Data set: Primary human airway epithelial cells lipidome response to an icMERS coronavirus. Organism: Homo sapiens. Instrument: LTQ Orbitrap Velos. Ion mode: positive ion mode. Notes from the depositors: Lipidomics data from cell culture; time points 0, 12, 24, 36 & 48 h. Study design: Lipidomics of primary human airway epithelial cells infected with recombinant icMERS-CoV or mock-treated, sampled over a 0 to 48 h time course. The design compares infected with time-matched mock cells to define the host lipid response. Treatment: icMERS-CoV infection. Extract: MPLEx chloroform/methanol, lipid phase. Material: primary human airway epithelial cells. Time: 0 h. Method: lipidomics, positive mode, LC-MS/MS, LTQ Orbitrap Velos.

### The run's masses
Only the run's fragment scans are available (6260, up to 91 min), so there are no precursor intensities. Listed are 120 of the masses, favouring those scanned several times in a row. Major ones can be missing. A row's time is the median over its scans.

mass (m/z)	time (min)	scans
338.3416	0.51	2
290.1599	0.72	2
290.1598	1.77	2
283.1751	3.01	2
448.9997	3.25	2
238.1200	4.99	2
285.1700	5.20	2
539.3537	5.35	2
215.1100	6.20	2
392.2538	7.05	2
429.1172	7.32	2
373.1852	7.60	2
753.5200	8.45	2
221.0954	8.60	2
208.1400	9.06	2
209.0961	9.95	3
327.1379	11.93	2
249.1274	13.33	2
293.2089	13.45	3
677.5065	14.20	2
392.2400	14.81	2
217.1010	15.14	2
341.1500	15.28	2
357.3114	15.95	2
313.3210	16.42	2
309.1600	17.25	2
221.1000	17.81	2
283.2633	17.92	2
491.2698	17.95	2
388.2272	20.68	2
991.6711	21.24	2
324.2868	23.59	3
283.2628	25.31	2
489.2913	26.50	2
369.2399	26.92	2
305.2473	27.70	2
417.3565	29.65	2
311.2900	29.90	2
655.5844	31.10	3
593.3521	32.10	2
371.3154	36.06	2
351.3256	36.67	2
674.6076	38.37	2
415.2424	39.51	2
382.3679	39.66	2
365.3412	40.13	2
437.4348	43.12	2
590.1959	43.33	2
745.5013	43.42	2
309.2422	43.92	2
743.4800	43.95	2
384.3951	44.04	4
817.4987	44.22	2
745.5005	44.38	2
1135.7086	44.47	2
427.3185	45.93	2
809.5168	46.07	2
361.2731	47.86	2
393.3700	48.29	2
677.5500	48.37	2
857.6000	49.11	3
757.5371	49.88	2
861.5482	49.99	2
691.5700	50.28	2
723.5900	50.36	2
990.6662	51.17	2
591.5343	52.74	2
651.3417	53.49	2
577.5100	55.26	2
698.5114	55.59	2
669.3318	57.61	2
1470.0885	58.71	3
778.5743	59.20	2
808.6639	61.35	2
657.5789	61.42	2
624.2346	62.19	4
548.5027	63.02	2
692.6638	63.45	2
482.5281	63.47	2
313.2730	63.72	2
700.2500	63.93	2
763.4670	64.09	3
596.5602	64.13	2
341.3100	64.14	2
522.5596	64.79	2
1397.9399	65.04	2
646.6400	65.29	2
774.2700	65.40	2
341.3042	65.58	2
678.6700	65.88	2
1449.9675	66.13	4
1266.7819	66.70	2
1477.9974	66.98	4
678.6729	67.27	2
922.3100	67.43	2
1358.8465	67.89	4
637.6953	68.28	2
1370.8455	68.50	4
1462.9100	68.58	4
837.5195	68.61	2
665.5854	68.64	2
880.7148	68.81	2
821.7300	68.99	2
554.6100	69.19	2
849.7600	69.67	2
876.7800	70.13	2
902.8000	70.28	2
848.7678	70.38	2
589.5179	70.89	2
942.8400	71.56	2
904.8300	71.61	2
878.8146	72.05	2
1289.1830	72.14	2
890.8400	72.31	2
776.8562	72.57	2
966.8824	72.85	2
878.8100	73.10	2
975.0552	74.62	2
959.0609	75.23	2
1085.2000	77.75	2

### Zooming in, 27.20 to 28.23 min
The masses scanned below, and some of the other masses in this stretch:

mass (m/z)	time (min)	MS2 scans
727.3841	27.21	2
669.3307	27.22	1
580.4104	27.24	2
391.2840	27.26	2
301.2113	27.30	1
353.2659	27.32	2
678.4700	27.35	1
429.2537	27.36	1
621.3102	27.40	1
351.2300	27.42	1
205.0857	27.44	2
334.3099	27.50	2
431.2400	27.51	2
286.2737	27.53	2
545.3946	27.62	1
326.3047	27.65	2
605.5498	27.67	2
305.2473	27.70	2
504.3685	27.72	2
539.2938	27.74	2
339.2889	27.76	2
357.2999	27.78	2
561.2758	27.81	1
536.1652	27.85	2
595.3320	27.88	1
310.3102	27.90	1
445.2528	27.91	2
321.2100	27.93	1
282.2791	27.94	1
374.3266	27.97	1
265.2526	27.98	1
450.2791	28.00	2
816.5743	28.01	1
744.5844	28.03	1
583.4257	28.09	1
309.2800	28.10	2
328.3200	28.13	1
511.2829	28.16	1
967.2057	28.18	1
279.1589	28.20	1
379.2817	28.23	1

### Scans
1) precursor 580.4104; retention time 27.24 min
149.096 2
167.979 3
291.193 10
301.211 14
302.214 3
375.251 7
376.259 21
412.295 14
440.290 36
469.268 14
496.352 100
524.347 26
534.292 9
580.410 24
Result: Ion formula probably C35H54N3O4+.
Annotated peaks: 301.211 C15H29N2O4+; 376.259 C21H34N3O3+; 412.295 C25H38N3O2+; 440.290 C26H38N3O3+; 496.352 C30H46N3O3+; 524.347 C31H46N3O4+; 580.410 precursor

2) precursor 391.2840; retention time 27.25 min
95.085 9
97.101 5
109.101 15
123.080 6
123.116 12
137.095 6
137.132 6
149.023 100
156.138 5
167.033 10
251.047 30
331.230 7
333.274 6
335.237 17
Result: C24H39O4+; most likely C24H38O4 as [M+H]+. No structure assigned.
Annotated peaks: 95.085 C7H11+; 97.101 C7H13+; 109.101 C8H13+; 123.080 C8H11O+; 123.116 C9H15+; 137.095 C9H13O+; 137.132 C10H17+; 149.023 C8H5O3+; 167.033 C8H7O4+

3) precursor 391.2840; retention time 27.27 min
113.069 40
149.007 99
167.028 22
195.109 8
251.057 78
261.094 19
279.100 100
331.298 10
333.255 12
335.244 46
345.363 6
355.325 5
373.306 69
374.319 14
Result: The ion is C24H39O4+. A better scan would help confirm this. Much of the strong signal is not assigned to this ion.

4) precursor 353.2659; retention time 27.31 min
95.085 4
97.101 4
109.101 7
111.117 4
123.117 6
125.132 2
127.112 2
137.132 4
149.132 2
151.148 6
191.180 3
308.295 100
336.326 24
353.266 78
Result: Small ions: 151.148 C11H19+, 123.117 C9H15+, 109.101 C8H13+. No confident formula. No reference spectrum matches.

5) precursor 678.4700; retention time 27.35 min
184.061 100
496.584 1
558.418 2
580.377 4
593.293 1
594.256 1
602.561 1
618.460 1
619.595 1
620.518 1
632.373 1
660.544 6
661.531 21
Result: Tentative formulas, best first: C35H69NO9P+ 0.27. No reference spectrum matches.

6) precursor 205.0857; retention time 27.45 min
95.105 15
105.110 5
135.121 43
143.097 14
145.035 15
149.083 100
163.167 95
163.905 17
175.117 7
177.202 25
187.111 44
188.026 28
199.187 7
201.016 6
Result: Ion formula probably C12H13O3+. A better scan would help confirm this. Much of the strong signal is not assigned to this ion.

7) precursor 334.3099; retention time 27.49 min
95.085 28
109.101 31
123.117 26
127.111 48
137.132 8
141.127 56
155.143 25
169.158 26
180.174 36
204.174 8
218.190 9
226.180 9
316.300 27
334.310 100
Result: The ion is C22H40NO+.
Annotated peaks: 95.085 C7H11+; 109.101 C8H13+; 123.117 C9H15+; 127.111 C8H15O+; 137.132 C10H17+; 141.127 C9H17O+; 155.143 C10H19O+; 169.158 C11H21O+; 180.174 C12H22N+; 204.174 C14H22N+; 218.190 C15H24N+; 316.300 C22H38N+; 334.310 precursor

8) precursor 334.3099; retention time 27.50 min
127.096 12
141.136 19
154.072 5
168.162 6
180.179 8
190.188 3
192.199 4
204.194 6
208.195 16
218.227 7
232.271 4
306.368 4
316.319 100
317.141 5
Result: The ion is C22H40NO+. A better scan would help confirm this. Much of the strong signal is not assigned to this ion.

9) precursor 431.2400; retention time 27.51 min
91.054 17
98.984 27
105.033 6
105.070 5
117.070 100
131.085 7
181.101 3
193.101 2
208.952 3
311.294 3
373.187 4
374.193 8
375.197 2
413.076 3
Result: Small ions: 131.085 C10H11+, 117.070 C9H9+, 105.070 C8H9+, 91.054 C7H7+. No confident formula. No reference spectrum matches.

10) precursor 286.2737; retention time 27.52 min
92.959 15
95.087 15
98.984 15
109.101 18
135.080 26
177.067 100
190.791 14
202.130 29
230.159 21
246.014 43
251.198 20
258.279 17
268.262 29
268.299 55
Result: Ion formula probably C17H36NO2+.

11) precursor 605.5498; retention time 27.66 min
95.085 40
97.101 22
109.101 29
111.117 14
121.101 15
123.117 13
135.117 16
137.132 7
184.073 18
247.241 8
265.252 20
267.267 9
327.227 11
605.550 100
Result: Tentative formulas, best first: C39H73O4+ 0.56. Top candidate: [M+H]+ of C39H72O4. If C39H73O4+: fragments: 267.267 C18H35O+, 265.252 C18H33O+, 247.241 C18H31+, 137.132 C10H17+, 135.117 C10H15+, 123.117 C9H15+, 121.101 C9H13+, 111.117 C8H15+, 109.101 C8H13+, 97.101 C7H13+, 95.085 C7H11+. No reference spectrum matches. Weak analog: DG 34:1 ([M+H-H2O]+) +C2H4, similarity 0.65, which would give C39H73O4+.

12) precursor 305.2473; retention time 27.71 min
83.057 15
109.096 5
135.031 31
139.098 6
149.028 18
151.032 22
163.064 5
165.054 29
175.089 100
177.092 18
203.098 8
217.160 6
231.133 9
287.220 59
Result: The ion is C20H33O2+. A better scan would help confirm this. Much of the strong signal is not assigned to this ion.

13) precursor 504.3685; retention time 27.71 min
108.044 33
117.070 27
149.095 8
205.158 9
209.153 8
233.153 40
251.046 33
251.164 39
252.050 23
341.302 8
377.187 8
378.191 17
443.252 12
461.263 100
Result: Small ions: 117.070 C9H9+. No confident formula. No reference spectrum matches.

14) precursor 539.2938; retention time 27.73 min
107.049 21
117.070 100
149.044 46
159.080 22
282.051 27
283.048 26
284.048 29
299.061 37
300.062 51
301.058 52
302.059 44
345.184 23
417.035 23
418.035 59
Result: Small ions: 117.070 C9H9+. No confident formula. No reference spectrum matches.

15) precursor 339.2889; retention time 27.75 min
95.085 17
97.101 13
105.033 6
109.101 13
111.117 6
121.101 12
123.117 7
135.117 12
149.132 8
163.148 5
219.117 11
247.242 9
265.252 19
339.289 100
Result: The ion is C21H39O3+.
Annotated peaks: 95.085 C7H11+; 97.101 C7H13+; 105.033 C7H5O+; 109.101 C8H13+; 111.117 C8H15+; 121.101 C9H13+; 123.117 C9H15+; 135.117 C10H15+; 149.132 C11H17+; 163.148 C12H19+; 247.242 C18H31+; 265.252 C18H33O+; 339.289 precursor

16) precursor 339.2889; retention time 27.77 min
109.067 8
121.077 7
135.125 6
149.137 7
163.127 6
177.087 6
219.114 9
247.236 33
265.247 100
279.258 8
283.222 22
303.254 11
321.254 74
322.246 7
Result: The ion is C21H39O3+. A better scan would help confirm this. Much of the strong signal is not assigned to this ion.

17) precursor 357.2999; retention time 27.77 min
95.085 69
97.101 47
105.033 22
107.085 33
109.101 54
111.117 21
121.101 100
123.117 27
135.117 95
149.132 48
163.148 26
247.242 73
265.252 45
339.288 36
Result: Level 3: C21H40O4 | [M+H]+ | MG 18:1 or isomer. The chain is known only by its carbons and double bonds. Belongs to monoacylglycerol.
Annotated peaks: 95.085 C7H11+; 97.101 C7H13+; 107.085 C8H11+; 109.101 C8H13+; 111.117 C8H15+; 121.101 C9H13+; 123.117 C9H15+; 135.117 C10H15+; 149.132 C11H17+; 163.148 C12H19+; 247.242 C18H31+; 265.252 C18H33O+; 339.288 C21H39O3+

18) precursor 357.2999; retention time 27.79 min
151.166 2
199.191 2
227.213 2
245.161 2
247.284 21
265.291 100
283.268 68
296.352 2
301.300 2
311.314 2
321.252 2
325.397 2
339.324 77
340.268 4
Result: Ion formula probably C21H41O4+. Much of the strong signal is not assigned to this ion.

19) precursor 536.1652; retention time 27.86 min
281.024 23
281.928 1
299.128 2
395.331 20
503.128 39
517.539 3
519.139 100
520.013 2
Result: Likely siloxane background ion. A better scan would help confirm this.

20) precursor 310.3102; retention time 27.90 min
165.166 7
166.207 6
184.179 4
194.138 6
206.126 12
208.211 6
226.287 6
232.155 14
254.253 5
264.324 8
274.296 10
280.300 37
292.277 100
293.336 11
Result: Ion formula probably C20H40NO+.
Annotated peaks: 280.300 C19H38N+

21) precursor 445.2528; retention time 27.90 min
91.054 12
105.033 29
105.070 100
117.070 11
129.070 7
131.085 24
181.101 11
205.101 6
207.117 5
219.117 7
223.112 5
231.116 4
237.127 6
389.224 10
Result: Small ions: 131.085 C10H11+, 129.070 C10H9+, 117.070 C9H9+, 105.070 C8H9+, 91.054 C7H7+. Tentative formulas, best first: C33H33O+ 0.13. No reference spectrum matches.

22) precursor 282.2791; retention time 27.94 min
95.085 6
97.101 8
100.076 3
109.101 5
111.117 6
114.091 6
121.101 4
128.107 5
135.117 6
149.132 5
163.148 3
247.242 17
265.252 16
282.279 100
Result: Tentatively the lipid FA 18:1 amide (C18H35NO, [M+H]+).
Annotated peaks: 95.085 C7H11+; 97.101 C7H13+; 100.076 C5H10NO+; 109.101 C8H13+; 111.117 C8H15+; 114.091 C6H12NO+; 121.101 C9H13+; 128.107 C7H14NO+; 135.117 C10H15+; 149.132 C11H17+; 247.242 C18H31+; 265.252 C18H33O+; 282.279 precursor

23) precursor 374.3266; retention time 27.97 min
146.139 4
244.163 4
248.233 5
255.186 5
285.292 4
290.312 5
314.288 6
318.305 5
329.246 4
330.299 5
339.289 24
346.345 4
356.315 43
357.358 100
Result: Ion formula probably C21H44NO4+. Much of the strong signal is not assigned to this ion.

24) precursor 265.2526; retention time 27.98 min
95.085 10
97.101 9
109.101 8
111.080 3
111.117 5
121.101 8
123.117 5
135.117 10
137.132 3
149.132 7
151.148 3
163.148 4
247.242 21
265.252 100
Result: The ion is C18H33O+. Likely class: Fatty Acyls.
Annotated peaks: 95.085 C7H11+; 97.101 C7H13+; 109.101 C8H13+; 111.080 C7H11O+; 111.117 C8H15+; 121.101 C9H13+; 123.117 C9H15+; 135.117 C10H15+; 137.132 C10H17+; 149.132 C11H17+; 151.148 C11H19+; 163.148 C12H19+; 247.242 C18H31+; 265.252 precursor

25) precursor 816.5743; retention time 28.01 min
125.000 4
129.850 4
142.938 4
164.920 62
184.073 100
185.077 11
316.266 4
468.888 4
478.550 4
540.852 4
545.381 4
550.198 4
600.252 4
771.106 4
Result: Likely the lipid PC 36:3;O2 (C44H82NO10P, [M+H]+).
Annotated peaks: 125.000 C2H6O4P+; 184.073 C5H15NO4P+

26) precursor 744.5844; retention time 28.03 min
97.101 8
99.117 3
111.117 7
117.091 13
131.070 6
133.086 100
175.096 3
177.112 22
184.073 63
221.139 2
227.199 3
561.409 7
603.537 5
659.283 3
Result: Small ions: 111.117 C8H15+, 97.101 C7H13+. Tentative formulas, best first: C42H83NO7P+ 0.26. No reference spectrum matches.

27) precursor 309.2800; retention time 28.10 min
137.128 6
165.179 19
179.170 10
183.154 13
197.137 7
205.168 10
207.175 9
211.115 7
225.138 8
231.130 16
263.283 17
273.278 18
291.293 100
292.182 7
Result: The ion is C20H37O2+. A better scan would help confirm this. Much of the strong signal is not assigned to this ion.

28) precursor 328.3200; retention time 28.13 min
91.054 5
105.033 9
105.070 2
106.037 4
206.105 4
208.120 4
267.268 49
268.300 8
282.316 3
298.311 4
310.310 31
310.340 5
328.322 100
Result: C20H42NO2+; most likely C20H41NO2 as [M+H]+. No structure assigned.
Structure candidates for C20H41NO2 [M+H]+, most likely first: NAE 18:0, CCCCCCCCCCCCCCCCCC(=O)NCCO, p=26%; none of these, p=74%
Annotated peaks: 91.054 C7H7+; 105.070 C8H9+; 267.268 C18H35O+; 268.300 C18H38N+; 282.316 C19H40N+; 298.311 C19H40NO+; 310.310 C20H40NO+; 328.322 precursor

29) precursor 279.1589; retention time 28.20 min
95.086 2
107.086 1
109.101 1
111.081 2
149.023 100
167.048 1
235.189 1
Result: C16H23O4+; most likely C16H22O4 as [M+H]+. No structure assigned. Likely class: Benzene and substituted derivatives.
Annotated peaks: 149.023 C8H5O3+

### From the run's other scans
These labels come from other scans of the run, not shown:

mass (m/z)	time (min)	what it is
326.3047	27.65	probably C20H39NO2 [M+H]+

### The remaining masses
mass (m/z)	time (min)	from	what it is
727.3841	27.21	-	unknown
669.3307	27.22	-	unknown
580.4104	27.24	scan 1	tentatively C35H54N3O4+
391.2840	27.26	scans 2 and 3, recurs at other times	probably C24H38O4 [M+H]+ (perhaps background, or a peak's tail)
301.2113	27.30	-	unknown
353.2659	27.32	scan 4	unknown
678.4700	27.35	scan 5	unknown
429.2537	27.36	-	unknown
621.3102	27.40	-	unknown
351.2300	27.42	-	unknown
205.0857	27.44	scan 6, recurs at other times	tentatively C12H13O3+ (the spectrum may be mixed) (perhaps background, or a peak's tail)
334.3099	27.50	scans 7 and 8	C22H40NO+
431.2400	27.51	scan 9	unknown
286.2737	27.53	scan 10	tentatively C17H36NO2+
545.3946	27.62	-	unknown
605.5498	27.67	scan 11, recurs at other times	unknown (perhaps background, or a peak's tail)
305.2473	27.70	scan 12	probably C20H33O2+ (the spectrum may be mixed)
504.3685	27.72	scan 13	unknown
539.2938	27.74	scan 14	unknown
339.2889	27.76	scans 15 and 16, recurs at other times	C21H39O3+ (perhaps background, or a peak's tail)
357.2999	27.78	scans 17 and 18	tentatively MG 18:1 or an isomer, C21H40O4 [M+H]+
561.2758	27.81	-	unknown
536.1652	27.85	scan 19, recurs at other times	probably a siloxane background ion (perhaps background, or a peak's tail)
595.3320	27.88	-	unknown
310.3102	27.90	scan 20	tentatively C20H40NO+
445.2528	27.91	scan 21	unknown
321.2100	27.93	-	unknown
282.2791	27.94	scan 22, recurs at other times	tentatively FA 18:1 amide, C18H35NO [M+H]+, usually a lab contaminant (perhaps background, or a peak's tail)
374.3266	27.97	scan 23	tentatively C21H44NO4+ (the spectrum may be mixed)
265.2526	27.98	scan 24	C18H33O+
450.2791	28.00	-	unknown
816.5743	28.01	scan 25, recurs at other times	likely PC 36:3;O2, C44H82NO10P [M+H]+ (perhaps background, or a peak's tail)
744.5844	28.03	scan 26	unknown
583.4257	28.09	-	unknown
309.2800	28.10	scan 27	probably C20H37O2+ (the spectrum may be mixed)
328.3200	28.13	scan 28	probably C20H41NO2 [M+H]+
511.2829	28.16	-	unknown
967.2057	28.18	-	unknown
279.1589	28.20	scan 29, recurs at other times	probably C16H22O4 [M+H]+ (perhaps background, or a peak's tail)
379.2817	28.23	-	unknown